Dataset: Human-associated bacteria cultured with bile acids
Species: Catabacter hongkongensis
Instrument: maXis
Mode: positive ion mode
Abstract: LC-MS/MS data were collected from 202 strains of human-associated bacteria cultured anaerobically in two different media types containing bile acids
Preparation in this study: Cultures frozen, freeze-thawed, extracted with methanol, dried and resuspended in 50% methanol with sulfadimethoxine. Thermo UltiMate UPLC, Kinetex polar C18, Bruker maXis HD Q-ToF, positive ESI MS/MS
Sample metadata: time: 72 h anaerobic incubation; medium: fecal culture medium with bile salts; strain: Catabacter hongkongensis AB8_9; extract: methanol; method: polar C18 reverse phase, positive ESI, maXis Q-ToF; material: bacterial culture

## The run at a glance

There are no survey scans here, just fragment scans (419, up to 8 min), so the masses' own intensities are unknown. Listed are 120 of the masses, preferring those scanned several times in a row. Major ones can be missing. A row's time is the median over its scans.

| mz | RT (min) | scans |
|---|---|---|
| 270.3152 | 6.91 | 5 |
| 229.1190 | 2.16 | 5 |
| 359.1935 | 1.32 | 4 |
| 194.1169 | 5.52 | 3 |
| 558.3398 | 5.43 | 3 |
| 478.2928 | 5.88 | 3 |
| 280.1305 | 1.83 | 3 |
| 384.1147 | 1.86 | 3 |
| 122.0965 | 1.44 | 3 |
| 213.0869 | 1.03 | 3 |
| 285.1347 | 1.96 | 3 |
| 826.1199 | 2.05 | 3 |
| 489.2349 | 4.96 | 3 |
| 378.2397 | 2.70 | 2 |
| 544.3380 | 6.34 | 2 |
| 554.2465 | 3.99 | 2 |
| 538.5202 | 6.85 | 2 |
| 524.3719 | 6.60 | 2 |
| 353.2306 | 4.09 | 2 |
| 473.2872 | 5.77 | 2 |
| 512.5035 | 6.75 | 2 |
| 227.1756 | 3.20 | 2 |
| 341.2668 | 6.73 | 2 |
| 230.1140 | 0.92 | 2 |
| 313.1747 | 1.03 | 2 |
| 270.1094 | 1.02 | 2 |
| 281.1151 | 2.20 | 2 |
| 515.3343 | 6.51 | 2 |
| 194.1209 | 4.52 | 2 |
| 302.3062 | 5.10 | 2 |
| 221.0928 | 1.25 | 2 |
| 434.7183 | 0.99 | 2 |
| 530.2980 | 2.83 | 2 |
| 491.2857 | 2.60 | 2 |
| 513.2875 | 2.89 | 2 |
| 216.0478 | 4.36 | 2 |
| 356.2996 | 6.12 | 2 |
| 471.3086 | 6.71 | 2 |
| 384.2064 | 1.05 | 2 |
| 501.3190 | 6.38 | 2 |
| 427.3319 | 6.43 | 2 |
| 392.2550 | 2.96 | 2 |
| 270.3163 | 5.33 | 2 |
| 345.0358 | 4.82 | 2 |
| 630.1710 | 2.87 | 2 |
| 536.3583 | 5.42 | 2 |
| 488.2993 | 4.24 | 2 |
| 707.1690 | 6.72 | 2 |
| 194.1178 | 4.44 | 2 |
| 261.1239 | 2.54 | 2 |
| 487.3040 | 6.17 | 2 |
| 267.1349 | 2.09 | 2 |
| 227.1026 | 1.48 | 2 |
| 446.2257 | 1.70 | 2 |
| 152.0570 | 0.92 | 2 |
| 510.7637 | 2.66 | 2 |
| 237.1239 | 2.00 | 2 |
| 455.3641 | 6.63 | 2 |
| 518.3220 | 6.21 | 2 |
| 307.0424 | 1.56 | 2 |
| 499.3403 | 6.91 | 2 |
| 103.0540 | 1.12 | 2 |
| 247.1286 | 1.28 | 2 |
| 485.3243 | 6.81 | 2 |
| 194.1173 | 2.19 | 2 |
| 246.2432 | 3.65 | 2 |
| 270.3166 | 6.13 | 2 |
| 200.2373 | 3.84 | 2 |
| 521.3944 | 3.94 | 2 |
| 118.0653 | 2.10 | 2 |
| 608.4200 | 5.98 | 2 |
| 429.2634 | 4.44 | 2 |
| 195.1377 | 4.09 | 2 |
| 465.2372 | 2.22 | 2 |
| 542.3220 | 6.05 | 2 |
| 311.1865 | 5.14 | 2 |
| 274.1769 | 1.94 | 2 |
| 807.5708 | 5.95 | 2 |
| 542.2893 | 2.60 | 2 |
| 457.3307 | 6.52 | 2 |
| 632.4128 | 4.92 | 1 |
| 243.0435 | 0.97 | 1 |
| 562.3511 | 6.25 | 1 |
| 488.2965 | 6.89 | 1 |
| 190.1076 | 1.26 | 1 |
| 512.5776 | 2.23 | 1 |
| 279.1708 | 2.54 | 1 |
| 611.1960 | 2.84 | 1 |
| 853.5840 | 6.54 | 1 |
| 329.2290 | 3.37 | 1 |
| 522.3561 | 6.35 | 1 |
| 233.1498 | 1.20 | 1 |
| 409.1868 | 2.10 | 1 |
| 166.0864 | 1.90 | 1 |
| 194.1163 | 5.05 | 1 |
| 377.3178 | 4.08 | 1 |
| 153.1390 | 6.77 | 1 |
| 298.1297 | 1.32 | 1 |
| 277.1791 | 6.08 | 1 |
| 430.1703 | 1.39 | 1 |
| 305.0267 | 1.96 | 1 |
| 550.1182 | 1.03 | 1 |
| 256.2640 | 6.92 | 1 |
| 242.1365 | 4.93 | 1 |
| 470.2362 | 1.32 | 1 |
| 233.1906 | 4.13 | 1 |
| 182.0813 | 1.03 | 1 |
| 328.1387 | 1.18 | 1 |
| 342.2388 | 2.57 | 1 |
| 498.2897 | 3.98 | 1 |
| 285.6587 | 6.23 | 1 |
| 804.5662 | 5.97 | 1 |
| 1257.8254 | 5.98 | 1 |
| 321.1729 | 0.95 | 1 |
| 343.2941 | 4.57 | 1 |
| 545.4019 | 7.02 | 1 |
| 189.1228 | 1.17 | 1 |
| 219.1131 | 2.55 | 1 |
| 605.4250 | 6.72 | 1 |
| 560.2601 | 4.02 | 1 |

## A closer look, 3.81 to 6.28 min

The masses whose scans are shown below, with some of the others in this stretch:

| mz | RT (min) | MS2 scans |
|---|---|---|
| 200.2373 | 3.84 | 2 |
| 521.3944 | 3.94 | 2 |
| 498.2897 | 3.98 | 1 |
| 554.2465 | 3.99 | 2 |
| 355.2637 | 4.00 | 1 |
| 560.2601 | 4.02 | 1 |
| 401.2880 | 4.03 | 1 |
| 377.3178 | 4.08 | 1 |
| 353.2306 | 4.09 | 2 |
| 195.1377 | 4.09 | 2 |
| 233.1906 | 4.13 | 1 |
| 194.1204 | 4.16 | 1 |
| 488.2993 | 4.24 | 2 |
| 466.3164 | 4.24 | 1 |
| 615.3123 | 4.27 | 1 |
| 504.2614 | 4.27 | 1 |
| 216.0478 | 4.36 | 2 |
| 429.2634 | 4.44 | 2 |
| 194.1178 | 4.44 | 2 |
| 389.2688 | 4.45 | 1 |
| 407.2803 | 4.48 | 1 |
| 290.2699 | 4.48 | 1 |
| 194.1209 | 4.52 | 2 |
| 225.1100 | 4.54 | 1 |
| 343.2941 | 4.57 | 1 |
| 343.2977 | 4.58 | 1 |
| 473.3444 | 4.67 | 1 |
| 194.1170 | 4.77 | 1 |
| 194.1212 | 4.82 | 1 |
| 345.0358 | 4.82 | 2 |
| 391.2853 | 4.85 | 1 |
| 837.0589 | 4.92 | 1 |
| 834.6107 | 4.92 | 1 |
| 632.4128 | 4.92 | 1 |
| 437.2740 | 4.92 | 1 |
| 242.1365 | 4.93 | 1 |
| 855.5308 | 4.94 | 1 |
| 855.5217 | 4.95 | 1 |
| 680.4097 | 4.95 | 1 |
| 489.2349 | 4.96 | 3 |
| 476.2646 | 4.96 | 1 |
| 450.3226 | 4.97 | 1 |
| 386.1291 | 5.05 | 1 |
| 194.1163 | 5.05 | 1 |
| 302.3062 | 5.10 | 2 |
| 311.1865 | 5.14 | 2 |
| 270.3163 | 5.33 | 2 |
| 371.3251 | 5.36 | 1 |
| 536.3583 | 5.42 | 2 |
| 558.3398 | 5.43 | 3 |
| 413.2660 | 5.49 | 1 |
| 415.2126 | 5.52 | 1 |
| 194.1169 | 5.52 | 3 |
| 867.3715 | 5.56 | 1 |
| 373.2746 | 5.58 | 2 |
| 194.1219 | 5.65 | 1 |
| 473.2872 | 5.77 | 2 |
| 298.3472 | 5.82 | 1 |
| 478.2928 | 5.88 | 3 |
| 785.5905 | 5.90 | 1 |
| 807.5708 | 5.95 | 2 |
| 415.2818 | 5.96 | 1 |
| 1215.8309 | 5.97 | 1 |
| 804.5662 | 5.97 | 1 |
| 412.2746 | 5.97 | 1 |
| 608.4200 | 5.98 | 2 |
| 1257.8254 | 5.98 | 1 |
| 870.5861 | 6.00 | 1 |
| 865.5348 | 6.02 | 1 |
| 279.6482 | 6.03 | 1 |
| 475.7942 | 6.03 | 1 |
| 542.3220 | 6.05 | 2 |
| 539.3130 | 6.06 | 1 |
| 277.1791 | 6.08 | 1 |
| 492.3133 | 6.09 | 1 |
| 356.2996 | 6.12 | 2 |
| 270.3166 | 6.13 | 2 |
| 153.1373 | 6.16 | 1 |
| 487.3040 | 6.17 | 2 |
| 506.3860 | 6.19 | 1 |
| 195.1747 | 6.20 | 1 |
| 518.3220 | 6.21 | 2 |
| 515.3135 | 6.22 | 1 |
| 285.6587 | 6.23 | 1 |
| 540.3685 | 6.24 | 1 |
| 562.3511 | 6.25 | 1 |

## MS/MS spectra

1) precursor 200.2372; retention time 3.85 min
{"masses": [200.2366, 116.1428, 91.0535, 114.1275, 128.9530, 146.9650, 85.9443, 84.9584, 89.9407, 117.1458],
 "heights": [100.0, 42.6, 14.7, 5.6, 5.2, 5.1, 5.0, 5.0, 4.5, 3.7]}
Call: The ion is C13H30N+. Class: Organonitrogen compounds.
Annotated peaks:
200.2366 C13H30N+ (precursor)
116.1428 C7H18N+ (C6H12 lost)
114.1275 C7H16N+ (C6H14 lost)

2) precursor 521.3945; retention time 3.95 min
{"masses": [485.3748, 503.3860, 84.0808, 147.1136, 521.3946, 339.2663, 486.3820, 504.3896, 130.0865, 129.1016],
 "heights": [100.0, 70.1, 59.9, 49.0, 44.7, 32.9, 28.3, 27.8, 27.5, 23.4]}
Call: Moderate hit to Lys-DCA, CC(CCC(=O)NC(CCCCN)C(=O)O)C1CCC2C3CCC4CC(O)CCC4(C)C3CC(O)C12C; C30H52N2O5 as [M+H]+. The formula is firmer than the structure. Could also be Lys-HDCA (CC(CCC(=O)NC(CCCCN)C(=O)O)C1CCC2C3CC(O)C4CC(O)CCC4(C)C3CCC12C).
Annotated peaks:
521.3946 C30H53N2O5+ (precursor)
503.3860 C30H51N2O4+ (H2O lost)
486.3820 C30H50N2O3+•
485.3748 C30H49N2O3+ (2 H2O lost)
147.1136 C6H15N2O2+
130.0865 C6H12NO2+
129.1016 C6H13N2O+
84.0808 C5H10N+

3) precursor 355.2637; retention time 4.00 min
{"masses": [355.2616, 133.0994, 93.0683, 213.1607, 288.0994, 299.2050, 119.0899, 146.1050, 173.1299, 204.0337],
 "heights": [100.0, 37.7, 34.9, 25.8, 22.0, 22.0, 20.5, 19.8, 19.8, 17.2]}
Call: The ion is C24H35O2+. A better scan would help confirm this. Much of the strong signal is not assigned to this ion.

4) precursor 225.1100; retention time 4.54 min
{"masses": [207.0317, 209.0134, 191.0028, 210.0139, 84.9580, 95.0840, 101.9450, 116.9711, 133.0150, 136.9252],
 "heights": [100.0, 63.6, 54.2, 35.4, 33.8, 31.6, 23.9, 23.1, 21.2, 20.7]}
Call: Unknown.

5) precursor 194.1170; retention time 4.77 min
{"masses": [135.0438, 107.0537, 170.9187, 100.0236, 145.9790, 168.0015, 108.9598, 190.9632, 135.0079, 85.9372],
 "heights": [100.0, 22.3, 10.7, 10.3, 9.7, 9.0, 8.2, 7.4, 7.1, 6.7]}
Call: The ion is C11H16NO2+. A better scan would help confirm this.
Annotated peaks:
135.0438 C8H7O2+ (C3H9N lost)

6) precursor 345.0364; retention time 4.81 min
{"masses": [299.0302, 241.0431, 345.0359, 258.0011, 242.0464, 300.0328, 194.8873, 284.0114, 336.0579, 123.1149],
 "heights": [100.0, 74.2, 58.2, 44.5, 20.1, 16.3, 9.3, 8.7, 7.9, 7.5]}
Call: Ion formula probably C16H13N2O3S2+.
Ranked candidates for C16H12N2O3S2 [M+H]+:
O=C(O)C1CSC(C2=NC3=CC(C=c4cc(O)ccc4=C3)S2)=N1 0.21
none of these 0.79
Annotated peaks:
345.0359 C16H13N2O3S2+ (precursor)
299.0302 C15H11N2OS2+ (CH2O2 lost)
241.0431 C13H9N2OS+

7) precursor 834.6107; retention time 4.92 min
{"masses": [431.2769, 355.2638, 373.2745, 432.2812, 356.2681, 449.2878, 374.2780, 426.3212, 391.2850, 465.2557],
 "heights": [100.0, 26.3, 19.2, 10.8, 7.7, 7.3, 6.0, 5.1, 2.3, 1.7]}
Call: Ion formula probably C48H84NO10+.

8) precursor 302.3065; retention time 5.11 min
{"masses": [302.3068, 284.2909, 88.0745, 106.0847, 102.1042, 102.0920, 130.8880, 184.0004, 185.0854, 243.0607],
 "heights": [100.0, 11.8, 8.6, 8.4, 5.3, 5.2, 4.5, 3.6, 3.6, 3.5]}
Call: Ion formula probably C18H40NO2+.

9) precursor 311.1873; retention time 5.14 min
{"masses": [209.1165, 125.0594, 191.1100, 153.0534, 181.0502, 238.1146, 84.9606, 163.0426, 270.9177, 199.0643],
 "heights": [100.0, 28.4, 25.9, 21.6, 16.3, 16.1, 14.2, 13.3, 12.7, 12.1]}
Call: Ion formula probably C17H27O5+. A better scan would help confirm this.
Ranked candidates for C17H26O5 [M+H]+:
COCCCOc1cc(CC(C(=O)O)C(C)C)ccc1OC 0.12
none of these 0.88
Annotated peaks:
209.1165 C12H17O3+
181.0502 C9H9O4+
125.0594 C7H9O2+

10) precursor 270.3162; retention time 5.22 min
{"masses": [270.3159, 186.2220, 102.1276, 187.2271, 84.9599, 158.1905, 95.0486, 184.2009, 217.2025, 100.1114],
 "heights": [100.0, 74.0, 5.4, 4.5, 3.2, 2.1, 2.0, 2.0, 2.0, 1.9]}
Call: The ion is C18H40N+. A better scan would help confirm this.
Annotated peaks:
270.3159 C18H40N+ (precursor)
186.2220 C12H28N+ (C6H12 lost)
102.1276 C6H16N+

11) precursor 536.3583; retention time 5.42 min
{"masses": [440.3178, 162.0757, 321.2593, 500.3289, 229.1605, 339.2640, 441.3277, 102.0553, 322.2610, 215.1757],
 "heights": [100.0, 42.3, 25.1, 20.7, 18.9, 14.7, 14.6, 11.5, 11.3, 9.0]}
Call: Ion formula probably C30H50NO7+.
Annotated peaks:
440.3178 C28H42NO3+
162.0757 C6H12NO4+
102.0553 C4H8NO2+

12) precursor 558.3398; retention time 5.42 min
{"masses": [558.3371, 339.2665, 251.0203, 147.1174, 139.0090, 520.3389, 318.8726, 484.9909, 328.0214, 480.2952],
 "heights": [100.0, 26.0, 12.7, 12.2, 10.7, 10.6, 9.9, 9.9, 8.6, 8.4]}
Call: Ion formula probably C30H49NNaO7+. Another ion of the same compound would help confirm this.

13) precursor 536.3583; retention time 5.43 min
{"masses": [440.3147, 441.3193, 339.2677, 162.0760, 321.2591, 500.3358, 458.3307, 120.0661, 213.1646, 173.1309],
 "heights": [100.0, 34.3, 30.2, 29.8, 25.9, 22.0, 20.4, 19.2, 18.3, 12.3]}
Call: The ion is C30H50NO7+.
Annotated peaks:
500.3358 C30H46NO5+ (2 H2O lost)
440.3147 C28H42NO3+
339.2677 C24H35O+
213.1646 C16H21+
162.0760 C6H12NO4+
120.0661 C4H10NO3+

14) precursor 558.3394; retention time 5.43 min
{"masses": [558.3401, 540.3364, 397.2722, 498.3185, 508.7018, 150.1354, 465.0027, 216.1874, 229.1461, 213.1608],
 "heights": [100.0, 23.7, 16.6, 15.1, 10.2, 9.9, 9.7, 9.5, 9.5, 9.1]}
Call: Ion formula probably C30H49NNaO7+. Another ion of the same compound would help confirm this.

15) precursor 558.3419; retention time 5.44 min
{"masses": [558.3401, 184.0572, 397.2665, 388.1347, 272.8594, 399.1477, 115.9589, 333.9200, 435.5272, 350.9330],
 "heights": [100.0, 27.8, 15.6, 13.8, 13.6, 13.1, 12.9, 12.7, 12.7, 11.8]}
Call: Ion formula probably C30H49NNaO7+. Another ion of the same compound would help confirm this.

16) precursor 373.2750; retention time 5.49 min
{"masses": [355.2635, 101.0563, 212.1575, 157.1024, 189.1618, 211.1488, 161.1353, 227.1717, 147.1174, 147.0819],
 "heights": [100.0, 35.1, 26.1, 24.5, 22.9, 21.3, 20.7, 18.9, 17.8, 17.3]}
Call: Ion formula probably C24H37O3+. Much of the strong signal is not assigned to this ion.

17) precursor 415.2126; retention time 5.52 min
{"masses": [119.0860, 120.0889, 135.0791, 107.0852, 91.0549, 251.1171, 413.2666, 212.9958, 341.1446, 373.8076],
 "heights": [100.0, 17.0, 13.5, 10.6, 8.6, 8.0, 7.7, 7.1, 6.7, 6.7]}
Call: Likely formula C24H30O6 ([M+H]+, ion C24H31O6+).
Annotated peaks:
119.0860 C9H11+
107.0852 C8H11+
91.0549 C7H7+

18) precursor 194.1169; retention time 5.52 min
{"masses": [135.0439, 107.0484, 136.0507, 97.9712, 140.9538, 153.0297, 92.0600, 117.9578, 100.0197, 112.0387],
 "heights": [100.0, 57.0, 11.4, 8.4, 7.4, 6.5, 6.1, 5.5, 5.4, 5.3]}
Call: The ion is C11H16NO2+. A better scan would help confirm this.
Ranked candidates:
(4-carboxyphenyl)methyl-trimethylazanium, C[N+](C)(C)Cc1ccc(C(=O)O)cc1 as [M]+ 0.11
2-phenyl-2-(trimethylazaniumyl)acetate, C[N+](C)(C)C(C(=O)[O-])c1ccccc1 as [M+H]+ 0.03
C[N+](C)(C)CC(=O)c1ccc(O)cc1 as [M]+ (in silico) 0.03
none of these 0.83
Annotated peaks:
135.0439 C8H7O2+ (C3H9N lost)
112.0387 C5H6NO2+ (C6H10 lost)
107.0484 C7H7O+ (C4H9NO lost)

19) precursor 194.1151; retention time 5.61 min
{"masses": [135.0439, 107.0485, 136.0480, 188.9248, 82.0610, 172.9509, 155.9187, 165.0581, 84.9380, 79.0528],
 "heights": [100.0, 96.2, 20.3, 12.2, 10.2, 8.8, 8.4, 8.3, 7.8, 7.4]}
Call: Not annotated.

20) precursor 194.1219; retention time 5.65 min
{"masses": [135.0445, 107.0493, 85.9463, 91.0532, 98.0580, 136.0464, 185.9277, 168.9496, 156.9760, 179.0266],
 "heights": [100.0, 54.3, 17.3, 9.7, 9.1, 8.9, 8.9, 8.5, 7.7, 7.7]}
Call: Unknown.

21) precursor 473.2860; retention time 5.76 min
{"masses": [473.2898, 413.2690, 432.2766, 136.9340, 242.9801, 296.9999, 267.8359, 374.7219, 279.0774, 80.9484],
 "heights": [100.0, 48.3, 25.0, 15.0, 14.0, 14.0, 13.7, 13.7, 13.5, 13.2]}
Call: Ion formula probably C26H42NaO6+. A better scan would help confirm this. Much of the strong signal is not assigned to this ion.

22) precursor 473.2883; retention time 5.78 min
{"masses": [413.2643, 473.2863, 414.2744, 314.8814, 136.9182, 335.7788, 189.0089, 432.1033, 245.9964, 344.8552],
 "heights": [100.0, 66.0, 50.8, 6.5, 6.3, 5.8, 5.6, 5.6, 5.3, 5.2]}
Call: Ion formula probably C26H42NaO6+.
Annotated peaks:
473.2863 C26H42NaO6+ (precursor)
413.2643 C24H38NaO4+ (C2H4O2 lost)

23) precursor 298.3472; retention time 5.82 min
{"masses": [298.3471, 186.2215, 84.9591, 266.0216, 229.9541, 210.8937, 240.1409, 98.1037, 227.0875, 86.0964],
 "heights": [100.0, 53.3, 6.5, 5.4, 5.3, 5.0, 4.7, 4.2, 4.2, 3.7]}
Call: The ion is C20H44N+.
Annotated peaks:
298.3471 C20H44N+ (precursor)
186.2215 C12H28N+
86.0964 C5H12N+

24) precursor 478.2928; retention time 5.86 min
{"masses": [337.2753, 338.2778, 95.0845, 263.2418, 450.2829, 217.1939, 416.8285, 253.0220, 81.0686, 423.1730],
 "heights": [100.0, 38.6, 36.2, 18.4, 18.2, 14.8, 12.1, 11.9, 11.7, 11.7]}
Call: Level 3: LPE 18:2 | C23H44NO7P | [M+H]+. The chain is known only by its carbons and double bonds.
Annotated peaks:
337.2753 C21H37O3+
95.0845 C7H11+

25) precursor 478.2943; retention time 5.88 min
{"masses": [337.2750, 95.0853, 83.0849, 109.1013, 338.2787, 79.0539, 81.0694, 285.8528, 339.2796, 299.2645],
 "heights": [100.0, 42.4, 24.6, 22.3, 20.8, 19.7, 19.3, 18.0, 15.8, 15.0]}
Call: lysophosphatidylethanolamine; LPE 18:2; C23H44NO7P; [M+H]+.
Annotated peaks:
337.2750 C21H37O3+
109.1013 C8H13+
95.0853 C7H11+
83.0849 C6H11+
81.0694 C6H9+
79.0539 C6H7+

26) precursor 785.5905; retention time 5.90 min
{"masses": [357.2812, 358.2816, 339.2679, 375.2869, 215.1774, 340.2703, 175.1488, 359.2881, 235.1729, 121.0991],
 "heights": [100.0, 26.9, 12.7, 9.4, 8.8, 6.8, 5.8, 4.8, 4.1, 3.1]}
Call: Ion formula probably C48H81O8+. A better scan would help confirm this.

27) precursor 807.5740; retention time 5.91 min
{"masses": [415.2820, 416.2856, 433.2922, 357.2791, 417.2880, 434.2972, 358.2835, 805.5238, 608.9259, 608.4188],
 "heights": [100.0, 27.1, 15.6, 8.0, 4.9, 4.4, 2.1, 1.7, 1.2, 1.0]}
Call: The ion is C48H80NaO8+. Class: Steroids and steroid derivatives.
Annotated peaks:
433.2922 C24H42NaO5+
415.2820 C24H40NaO4+
357.2791 C24H37O2+

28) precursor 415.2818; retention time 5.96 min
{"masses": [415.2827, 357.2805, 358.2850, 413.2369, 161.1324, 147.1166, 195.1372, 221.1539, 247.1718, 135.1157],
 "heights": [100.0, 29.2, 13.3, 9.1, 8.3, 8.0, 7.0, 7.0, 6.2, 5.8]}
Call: The ion is C24H40NaO4+. May be an in-source fragment.
Annotated peaks:
415.2827 C24H40NaO4+ (precursor)
221.1539 C14H21O2+
195.1372 C12H19O2+
161.1324 C12H17+
147.1166 C11H15+

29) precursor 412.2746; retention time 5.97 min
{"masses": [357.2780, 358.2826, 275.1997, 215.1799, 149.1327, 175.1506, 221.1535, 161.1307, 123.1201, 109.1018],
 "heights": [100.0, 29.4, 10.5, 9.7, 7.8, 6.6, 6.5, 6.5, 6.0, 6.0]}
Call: By mass alone: 149.1327 C11H17+, 109.1018 C8H13+.

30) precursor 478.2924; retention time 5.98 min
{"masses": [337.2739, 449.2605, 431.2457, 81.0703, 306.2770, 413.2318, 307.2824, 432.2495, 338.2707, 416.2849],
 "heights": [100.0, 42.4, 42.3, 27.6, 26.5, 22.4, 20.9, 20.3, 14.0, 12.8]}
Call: The ion is C23H45NO7P+.
Annotated peaks:
413.2318 C21H36NO5P+•
337.2739 C21H37O3+
81.0703 C6H9+

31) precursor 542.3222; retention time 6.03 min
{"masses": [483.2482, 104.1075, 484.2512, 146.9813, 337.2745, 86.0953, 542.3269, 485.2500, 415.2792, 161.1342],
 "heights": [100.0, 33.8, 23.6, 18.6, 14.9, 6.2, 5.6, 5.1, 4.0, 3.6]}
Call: Likely formula C26H50NO7P ([M+Na]+, ion C26H50NNaO7P+).
Annotated peaks:
542.3269 C26H50NNaO7P+ (precursor)
483.2482 C23H41NaO7P+ (C3H9N lost)
337.2745 C21H37O3+
146.9813 C2H5NaO4P+
104.1075 C5H14NO+

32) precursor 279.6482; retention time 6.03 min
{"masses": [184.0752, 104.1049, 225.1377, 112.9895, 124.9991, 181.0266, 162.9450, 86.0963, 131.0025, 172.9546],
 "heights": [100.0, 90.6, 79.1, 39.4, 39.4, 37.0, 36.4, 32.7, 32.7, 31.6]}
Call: No confident match or formula.

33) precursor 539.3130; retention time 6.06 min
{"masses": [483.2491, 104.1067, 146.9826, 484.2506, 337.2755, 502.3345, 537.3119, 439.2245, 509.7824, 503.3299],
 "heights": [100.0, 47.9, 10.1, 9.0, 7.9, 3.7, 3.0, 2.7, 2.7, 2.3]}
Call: Precursor loses C4H8 to 483.2491. By mass alone: 104.1067 C5H14NO+. Possible markers: 104.1067 (choline).

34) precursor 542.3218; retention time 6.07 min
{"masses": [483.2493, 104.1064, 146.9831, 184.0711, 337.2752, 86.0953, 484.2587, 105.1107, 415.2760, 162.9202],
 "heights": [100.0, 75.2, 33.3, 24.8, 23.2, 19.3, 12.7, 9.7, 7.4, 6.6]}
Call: A weak lead: LPC 18:2, C26H50NO7P, [M+Na]+. A better scan would help confirm this.
Annotated peaks:
483.2493 C23H41NaO7P+ (C3H9N lost)
337.2752 C21H37O3+
104.1064 C5H14NO+

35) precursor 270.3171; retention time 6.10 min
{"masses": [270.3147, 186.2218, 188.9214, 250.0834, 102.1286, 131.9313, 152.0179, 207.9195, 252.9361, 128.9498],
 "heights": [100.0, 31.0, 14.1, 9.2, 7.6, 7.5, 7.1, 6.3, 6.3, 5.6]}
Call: The ion is C18H40N+. A better scan would help confirm this.

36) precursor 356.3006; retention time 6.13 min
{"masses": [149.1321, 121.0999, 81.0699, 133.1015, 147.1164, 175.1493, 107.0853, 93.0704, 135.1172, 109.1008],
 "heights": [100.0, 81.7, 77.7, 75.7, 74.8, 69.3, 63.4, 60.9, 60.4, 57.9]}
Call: By mass alone: 149.1321 C11H17+, 147.1164 C11H15+, 135.1172 C10H15+, 133.1015 C10H13+, 109.1008 C8H13+, 107.0853 C8H11+, 93.0704 C7H9+, 81.0699 C6H9+.

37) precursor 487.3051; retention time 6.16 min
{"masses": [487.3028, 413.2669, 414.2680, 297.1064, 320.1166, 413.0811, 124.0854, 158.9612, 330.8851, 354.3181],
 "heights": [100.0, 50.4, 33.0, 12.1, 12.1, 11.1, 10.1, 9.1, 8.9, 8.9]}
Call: Ion formula probably C27H44NaO6+. A better scan would help confirm this.

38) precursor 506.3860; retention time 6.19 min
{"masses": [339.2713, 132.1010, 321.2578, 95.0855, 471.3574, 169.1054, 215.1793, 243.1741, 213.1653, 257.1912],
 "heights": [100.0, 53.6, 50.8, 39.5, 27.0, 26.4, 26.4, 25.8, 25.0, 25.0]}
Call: Ion formula probably C30H52NO5+. Much of the strong signal is not assigned to this ion.

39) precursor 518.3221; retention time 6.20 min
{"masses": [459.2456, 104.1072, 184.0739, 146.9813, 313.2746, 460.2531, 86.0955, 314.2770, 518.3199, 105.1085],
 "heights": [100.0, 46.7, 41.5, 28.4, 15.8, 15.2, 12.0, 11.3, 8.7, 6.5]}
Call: The ion is C24H50NNaO7P+. A better scan would help confirm this.
Annotated peaks:
518.3199 C24H50NNaO7P+ (precursor)
313.2746 C19H37O3+
146.9813 C2H5NaO4P+
104.1072 C5H14NO+
86.0955 C5H12N+

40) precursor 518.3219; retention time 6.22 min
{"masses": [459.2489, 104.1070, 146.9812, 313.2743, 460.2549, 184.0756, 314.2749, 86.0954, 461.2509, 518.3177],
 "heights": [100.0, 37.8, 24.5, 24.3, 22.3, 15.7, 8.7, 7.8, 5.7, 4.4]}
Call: Level 3: C24H50NO7P | [M+Na]+ | LPC 16:0 or isomer.
Annotated peaks:
518.3177 C24H50NNaO7P+ (precursor)
459.2489 C21H41NaO7P+ (C3H9N lost)
313.2743 C19H37O3+
146.9812 C2H5NaO4P+
104.1070 C5H14NO+
86.0954 C5H12N+

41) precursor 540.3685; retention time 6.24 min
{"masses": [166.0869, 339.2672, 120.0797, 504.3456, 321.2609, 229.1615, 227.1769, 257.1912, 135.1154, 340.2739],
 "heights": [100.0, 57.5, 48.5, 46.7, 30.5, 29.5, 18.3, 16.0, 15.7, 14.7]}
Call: [M+H]+ of C33H49NO5; probably Phenylalanine conjugated chenodeoxycholic acid, CC(CCC(=O)NC(Cc1ccccc1)C(=O)O)C1CCC2C3C(O)CC4CC(O)CCC4(C)C3CCC12C or a near isomer.

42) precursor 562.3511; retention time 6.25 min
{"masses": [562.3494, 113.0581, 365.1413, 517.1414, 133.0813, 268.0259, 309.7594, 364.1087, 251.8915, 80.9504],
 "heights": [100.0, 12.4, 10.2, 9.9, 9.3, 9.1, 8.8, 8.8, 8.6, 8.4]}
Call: Appears at about the same time as scan 41, and together they fit one molecule, C33H49NO5, as [M+H]+ there and [M+Na]+ here. The ion is then C33H49NNaO5+.

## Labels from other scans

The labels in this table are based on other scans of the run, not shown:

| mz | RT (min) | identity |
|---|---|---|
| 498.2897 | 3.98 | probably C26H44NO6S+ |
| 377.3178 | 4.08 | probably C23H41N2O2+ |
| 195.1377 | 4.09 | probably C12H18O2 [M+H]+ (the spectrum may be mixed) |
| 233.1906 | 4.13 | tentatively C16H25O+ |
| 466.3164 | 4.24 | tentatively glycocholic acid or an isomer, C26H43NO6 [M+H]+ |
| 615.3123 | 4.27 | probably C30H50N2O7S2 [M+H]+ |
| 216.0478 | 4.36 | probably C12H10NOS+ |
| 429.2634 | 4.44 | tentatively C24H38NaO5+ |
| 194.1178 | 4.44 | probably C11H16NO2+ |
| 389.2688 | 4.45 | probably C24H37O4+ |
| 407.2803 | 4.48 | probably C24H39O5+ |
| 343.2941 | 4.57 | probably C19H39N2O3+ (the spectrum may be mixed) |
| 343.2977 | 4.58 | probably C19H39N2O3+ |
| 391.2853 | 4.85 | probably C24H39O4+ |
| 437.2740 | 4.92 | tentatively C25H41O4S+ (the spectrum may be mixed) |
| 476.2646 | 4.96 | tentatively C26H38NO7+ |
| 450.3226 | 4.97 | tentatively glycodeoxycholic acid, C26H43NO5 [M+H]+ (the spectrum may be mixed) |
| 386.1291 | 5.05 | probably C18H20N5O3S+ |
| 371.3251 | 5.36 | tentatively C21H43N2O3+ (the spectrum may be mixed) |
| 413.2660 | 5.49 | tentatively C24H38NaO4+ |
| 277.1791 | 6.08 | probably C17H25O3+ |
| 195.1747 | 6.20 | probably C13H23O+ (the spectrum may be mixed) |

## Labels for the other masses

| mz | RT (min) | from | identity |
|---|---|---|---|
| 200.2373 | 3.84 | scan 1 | C13H30N+ |
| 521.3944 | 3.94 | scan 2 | tentatively Lys-DCA or an isomer, C30H52N2O5 [M+H]+ |
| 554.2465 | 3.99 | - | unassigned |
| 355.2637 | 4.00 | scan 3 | probably C24H35O2+ (the spectrum may be mixed) |
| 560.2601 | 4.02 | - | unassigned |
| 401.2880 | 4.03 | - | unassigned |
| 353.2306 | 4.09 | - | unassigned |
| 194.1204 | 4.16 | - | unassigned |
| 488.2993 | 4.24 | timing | probably [M+Na]+ of the molecule that gives 466.3164 (tentatively glycocholic acid or an isomer) |
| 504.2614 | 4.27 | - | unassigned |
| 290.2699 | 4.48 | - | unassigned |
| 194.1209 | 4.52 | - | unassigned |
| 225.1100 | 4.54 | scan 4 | unassigned |
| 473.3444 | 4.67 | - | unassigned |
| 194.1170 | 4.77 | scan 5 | probably C11H16NO2+ |
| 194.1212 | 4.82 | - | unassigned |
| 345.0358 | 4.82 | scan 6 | tentatively C16H13N2O3S2+ |
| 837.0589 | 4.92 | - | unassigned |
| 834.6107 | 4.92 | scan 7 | tentatively C48H84NO10+ |
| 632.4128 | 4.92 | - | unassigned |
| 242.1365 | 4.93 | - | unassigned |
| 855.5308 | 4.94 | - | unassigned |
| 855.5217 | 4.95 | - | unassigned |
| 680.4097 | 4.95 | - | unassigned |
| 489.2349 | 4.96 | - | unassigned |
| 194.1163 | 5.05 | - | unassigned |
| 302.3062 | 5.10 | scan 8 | tentatively C18H40NO2+ |
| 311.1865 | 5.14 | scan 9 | tentatively C17H27O5+ |
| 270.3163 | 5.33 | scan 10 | probably C18H40N+ |
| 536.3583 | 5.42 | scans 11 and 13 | tentatively C30H50NO7+ |
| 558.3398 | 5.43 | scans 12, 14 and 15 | tentatively C30H49NNaO7+ |
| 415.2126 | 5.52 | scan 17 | probably C24H30O6 [M+H]+ |
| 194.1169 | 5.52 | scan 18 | probably C11H16NO2+ |
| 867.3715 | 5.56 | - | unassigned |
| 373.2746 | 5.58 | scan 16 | tentatively C24H37O3+ (the spectrum may be mixed) |
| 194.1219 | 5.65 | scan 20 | unassigned |
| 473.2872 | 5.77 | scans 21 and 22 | tentatively C26H42NaO6+ (the spectrum may be mixed) |
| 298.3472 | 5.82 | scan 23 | C20H44N+ |
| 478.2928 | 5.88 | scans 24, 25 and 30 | LPE 18:2, C23H44NO7P [M+H]+ |
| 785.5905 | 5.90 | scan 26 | tentatively C48H81O8+ |
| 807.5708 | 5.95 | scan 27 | C48H80NaO8+ |
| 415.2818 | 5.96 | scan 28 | C24H40NaO4+ |
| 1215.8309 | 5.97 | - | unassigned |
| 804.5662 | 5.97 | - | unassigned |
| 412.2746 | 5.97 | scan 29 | unassigned |
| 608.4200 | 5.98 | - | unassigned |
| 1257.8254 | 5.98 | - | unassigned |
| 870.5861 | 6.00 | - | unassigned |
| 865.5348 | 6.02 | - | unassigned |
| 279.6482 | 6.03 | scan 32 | unassigned |
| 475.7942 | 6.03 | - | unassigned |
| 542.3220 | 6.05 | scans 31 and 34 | tentatively LPC 18:2, C26H50NO7P [M+Na]+ |
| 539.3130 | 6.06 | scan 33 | unassigned |
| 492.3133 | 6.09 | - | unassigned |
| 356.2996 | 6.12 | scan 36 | unassigned |
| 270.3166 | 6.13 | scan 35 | probably C18H40N+ |
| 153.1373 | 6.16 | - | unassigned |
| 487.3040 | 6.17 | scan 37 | tentatively C27H44NaO6+ |
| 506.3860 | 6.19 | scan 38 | tentatively C30H52NO5+ (the spectrum may be mixed) |
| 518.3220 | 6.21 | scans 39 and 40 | tentatively LPC 16:0 or an isomer, C24H50NO7P [M+Na]+ |
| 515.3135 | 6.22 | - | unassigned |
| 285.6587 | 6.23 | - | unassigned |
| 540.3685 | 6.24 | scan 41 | likely Phenylalanine conjugated chenodeoxycholic acid or an isomer, C33H49NO5 [M+H]+ |
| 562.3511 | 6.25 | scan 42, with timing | probably [M+Na]+ of the molecule that gives 540.3685 (C33H49NO5) |

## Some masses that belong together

- At 4.24 min, 2 masses probably come from one molecule, tentatively glycocholic acid or an isomer (C26H43NO6): 466.3164 [M+H]+ and 488.2993 [M+Na]+.
- At 6.24 min, 2 masses probably come from one molecule, likely Phenylalanine conjugated chenodeoxycholic acid or an isomer (C33H49NO5): 540.3685 [M+H]+ and 562.3511 [M+Na]+.